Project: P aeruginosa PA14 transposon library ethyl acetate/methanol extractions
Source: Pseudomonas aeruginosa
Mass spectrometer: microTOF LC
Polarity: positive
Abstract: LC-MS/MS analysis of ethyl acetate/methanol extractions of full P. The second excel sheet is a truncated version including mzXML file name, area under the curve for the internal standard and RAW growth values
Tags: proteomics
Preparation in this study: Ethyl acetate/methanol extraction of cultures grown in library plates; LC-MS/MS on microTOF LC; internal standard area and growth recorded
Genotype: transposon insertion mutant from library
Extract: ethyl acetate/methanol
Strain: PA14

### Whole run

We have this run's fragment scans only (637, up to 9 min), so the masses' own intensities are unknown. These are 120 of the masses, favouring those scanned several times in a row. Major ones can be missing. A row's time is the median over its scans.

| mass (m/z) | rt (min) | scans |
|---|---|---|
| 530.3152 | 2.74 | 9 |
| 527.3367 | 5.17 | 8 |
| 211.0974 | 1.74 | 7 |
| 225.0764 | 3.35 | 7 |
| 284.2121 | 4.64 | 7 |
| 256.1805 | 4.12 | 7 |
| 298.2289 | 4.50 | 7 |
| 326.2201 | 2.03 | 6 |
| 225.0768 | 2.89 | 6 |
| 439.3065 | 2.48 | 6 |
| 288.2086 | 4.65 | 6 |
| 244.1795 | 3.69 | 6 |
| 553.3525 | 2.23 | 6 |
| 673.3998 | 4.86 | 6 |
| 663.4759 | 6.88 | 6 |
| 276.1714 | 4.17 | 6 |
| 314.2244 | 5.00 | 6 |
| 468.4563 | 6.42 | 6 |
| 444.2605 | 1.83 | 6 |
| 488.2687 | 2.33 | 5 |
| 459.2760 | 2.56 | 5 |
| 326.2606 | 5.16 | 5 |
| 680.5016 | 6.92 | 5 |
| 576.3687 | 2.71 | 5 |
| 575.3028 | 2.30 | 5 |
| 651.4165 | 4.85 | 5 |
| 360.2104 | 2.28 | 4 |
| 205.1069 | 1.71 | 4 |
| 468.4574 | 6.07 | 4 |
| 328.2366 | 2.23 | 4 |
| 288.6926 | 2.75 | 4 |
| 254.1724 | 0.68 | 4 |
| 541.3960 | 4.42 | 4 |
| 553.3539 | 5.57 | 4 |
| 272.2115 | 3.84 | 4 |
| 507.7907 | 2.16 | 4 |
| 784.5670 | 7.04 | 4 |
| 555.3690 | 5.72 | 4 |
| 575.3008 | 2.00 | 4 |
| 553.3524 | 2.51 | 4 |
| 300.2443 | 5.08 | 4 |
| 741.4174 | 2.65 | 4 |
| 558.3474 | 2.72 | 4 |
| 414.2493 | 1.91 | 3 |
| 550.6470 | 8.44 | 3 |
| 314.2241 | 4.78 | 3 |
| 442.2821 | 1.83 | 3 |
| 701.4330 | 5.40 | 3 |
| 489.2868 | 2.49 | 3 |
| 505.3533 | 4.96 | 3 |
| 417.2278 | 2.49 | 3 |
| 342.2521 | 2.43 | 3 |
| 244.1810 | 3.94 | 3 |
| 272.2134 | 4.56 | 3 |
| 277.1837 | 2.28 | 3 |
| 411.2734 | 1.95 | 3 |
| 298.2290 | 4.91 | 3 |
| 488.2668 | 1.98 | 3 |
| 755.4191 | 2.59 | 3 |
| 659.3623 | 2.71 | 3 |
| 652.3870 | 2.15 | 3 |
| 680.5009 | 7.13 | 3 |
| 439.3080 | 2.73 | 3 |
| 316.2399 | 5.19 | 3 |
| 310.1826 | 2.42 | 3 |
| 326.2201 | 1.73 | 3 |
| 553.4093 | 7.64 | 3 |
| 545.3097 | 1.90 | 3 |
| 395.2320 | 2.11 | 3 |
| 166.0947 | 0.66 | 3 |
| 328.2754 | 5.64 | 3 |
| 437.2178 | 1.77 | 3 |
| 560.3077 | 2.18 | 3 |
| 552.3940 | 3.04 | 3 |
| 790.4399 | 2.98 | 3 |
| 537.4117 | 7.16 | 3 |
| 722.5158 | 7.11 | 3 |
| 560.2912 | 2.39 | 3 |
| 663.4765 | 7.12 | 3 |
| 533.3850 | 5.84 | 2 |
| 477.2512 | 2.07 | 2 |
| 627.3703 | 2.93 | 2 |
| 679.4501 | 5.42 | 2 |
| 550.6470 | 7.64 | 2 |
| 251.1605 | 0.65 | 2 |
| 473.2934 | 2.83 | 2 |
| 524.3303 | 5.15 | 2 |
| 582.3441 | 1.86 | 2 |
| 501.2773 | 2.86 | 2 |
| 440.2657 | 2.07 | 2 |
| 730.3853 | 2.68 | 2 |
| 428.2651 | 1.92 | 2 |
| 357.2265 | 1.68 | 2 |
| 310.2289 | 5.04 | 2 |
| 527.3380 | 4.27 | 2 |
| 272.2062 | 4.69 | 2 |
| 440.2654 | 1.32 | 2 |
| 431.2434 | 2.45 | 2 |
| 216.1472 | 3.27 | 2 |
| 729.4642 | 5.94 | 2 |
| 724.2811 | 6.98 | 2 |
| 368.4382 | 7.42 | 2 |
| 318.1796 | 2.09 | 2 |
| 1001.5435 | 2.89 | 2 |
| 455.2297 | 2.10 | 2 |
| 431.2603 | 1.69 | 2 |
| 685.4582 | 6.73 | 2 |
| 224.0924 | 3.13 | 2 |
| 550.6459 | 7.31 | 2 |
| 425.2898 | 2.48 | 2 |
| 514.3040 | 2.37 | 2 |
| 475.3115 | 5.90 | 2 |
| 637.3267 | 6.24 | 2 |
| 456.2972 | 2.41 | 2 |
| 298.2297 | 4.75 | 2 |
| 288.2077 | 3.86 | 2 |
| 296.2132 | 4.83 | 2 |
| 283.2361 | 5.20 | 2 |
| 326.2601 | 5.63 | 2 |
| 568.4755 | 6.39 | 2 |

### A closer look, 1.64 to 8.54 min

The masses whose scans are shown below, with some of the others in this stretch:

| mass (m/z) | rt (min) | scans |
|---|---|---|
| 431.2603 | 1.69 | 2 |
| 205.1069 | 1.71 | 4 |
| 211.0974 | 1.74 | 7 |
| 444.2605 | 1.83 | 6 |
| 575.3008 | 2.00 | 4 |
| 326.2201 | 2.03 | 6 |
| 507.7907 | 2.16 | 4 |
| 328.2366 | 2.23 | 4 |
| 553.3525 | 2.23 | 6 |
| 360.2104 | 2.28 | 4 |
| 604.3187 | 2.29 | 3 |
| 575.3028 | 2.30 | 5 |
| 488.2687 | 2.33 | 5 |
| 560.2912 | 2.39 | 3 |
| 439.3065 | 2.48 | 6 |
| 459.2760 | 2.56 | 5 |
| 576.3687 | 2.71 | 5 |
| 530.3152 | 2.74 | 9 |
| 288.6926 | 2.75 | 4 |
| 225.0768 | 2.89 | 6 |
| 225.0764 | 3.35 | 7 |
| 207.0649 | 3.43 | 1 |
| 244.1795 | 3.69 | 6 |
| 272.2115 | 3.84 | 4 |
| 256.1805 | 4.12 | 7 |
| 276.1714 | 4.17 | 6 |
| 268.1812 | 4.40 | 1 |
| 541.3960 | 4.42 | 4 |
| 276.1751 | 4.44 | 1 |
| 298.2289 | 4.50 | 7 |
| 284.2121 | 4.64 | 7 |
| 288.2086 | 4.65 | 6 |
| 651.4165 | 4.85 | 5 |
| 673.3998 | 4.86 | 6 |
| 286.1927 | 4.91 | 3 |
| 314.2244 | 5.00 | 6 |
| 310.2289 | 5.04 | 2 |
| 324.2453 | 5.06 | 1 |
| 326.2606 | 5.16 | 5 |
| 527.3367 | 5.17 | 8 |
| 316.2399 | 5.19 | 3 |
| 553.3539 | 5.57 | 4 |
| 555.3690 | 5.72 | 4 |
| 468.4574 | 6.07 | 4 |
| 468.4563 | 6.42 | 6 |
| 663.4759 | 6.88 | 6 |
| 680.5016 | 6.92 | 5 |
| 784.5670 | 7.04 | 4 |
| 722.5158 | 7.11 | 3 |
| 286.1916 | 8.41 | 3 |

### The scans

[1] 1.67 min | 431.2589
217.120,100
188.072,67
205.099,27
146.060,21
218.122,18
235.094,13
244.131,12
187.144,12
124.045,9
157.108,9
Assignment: Tentative composition C24H35N2O5+. A better scan would help confirm this.
Assigned peaks: 244.131 C15H18NO2+; 235.094 C13H15O4+; 188.072 C11H10NO2+; 187.144 C9H19N2O2+; 146.060 C9H8NO+

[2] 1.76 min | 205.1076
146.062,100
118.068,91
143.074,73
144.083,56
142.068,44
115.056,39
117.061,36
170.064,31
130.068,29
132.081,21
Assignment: Probably not a sample metabolite as such: calcium adduct ion, CaC6H19N3O2+.

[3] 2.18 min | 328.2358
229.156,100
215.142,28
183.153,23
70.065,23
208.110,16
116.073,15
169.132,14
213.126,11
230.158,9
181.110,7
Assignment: Tentative composition C14H34NO7+. The call may need more than this one scan. Much of the strong signal is not assigned to this ion.

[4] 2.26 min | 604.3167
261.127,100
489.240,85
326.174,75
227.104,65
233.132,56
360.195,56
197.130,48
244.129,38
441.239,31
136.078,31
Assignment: [M+H]+ of C29H42N6O8; a weak lead is CC(C)C(N)C(=O)N1CCCC1C(=O)NC(Cc1ccc(O)cc1)C(=O)N1CCCC1C(=O)NC(CCC(N)=O)C(=O)O or something close to it. Class: Polypeptides. What was isolated is the M+1 isotope of that ion.

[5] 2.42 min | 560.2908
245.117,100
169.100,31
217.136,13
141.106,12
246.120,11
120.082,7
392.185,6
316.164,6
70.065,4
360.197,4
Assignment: Ion C24H42N5O10+, likely [M+H]+ of C24H41N5O10; structure open. Class: Polypeptides. A better scan would help confirm this.
Assigned peaks: 316.164 C12H22N5O5+; 245.117 C15H17O3+; 217.136 C13H17N2O+; 169.100 C13H13+; 120.082 C8H10N+; 70.065 C4H8N+
Structure candidates for C24H41N5O10 [M+H]+, most likely first: CCC(C)C(NC(=O)C(CCC(=O)O)NC(=O)C(N)C(C)O)C(=O)N1CCCC1C(=O)NC(C(=O)O)C(C)O (in silico): 10%; CC(C)CC(NC(=O)C(CCC(=O)O)NC(=O)C(N)C(C)O)C(=O)N1CCCC1C(=O)NC(C(=O)O)C(C)O (in silico): 6%; none of these: 84%

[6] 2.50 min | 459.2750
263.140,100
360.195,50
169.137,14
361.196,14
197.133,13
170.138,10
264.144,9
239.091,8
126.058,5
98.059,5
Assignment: Tentative composition C27H39O6+. The call may need more than this one scan. Much of the strong signal is not assigned to this ion.

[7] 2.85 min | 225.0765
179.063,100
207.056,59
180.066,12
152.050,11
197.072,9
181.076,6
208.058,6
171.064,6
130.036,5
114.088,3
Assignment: Tentative composition C12H9N4O+. Much of the strong signal is not assigned to this ion.

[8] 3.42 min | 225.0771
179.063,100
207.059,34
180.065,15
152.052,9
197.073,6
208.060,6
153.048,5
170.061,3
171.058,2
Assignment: Tentative composition C12H9N4O+. Much of the strong signal is not assigned to this ion.

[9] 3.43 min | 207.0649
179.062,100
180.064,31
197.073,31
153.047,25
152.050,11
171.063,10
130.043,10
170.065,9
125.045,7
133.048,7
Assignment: Probably not a sample metabolite as such: calcium adduct ion, CaC6H14N3ONa+.

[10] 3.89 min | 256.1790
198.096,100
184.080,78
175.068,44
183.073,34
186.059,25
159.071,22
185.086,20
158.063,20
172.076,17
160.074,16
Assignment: Probably not a sample metabolite as such: calcium adduct ion, CaC12H28N2O+. A better scan would help confirm this.

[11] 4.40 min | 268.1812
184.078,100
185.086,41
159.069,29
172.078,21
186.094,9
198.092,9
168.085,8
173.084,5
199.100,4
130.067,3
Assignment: Probably not a sample metabolite as such: calcium adduct ion, CaC13H28N2O+.

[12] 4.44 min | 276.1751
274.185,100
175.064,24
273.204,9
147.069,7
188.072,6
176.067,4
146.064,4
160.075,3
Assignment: Probably not a sample metabolite as such: calcium adduct ion, CaC16H28O+.

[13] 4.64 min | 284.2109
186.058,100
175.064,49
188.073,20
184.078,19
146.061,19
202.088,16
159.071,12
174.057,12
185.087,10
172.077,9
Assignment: Probably not a sample metabolite as such: calcium adduct ion, CaC14H32N2O+. A better scan would help confirm this.

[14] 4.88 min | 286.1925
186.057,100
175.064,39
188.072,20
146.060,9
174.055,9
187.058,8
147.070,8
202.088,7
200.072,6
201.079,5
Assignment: Probably not a sample metabolite as such: calcium adduct ion, CaC17H28N+.

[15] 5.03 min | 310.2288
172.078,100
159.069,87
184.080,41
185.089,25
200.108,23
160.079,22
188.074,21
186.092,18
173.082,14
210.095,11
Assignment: Probably not a sample metabolite as such: calcium adduct ion, CaC16H34N2O+.

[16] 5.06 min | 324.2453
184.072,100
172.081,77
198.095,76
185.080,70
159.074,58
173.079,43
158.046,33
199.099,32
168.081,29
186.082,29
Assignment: Probably not a sample metabolite as such: calcium adduct ion, CaC17H36N2O+.

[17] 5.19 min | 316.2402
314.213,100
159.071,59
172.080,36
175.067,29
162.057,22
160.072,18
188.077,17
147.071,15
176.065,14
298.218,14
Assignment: Probably not a sample metabolite as such: calcium adduct ion, CaC15H36N2O2+.

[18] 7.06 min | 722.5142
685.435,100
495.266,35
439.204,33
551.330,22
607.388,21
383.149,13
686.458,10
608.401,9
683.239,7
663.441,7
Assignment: Tentative composition C39H74NNaO7P+. This ion alone may not settle the call. Much of the strong signal is not assigned to this ion.

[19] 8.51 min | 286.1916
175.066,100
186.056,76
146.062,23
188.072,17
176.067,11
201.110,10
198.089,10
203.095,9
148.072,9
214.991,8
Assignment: Probably not a sample metabolite as such: calcium adduct ion, CaC13H30N2O2+.

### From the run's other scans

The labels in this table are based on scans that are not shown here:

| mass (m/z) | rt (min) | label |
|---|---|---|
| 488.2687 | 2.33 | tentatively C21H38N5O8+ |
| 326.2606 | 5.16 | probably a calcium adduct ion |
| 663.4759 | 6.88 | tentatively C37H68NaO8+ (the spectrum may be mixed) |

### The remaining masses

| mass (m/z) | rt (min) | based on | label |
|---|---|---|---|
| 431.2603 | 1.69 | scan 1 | tentatively C24H35N2O5+ |
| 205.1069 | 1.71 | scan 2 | probably a calcium adduct ion |
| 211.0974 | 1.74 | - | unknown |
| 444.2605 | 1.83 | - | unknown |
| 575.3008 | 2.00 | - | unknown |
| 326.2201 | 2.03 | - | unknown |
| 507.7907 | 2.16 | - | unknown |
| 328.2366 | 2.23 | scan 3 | tentatively C14H34NO7+ (the spectrum may be mixed) |
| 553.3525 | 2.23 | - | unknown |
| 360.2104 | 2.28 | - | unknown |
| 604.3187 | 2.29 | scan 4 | perhaps an isotope peak of C29H43N6O8+ |
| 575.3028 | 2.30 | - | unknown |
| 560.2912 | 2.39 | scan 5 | probably C24H41N5O10 [M+H]+ |
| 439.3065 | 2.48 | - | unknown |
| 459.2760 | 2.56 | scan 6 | tentatively C27H39O6+ (the spectrum may be mixed) |
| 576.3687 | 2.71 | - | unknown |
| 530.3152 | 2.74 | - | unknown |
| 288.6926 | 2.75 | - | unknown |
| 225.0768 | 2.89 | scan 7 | tentatively C12H9N4O+ (the spectrum may be mixed) |
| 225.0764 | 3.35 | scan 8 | tentatively C12H9N4O+ (the spectrum may be mixed) |
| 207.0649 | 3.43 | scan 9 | probably a calcium adduct ion |
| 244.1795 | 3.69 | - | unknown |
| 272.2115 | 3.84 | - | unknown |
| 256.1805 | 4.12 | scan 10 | probably a calcium adduct ion |
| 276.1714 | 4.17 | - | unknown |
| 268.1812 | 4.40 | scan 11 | probably a calcium adduct ion |
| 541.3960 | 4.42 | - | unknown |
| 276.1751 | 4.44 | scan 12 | probably a calcium adduct ion |
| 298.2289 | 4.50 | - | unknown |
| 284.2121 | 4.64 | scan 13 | probably a calcium adduct ion |
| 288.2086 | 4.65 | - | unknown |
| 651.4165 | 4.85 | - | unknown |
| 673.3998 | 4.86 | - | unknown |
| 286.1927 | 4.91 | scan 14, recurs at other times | probably a calcium adduct ion (perhaps background, or a peak's tail) |
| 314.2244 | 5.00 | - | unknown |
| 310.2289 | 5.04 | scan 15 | probably a calcium adduct ion |
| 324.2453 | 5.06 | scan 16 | probably a calcium adduct ion |
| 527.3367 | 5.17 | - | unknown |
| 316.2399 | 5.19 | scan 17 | probably a calcium adduct ion |
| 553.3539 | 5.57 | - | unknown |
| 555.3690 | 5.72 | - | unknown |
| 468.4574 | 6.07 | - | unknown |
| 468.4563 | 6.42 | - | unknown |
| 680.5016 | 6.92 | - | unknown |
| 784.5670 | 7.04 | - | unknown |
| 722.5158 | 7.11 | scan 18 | tentatively C39H74NNaO7P+ (the spectrum may be mixed) |
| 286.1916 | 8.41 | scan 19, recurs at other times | probably a calcium adduct ion (perhaps background, or a peak's tail) |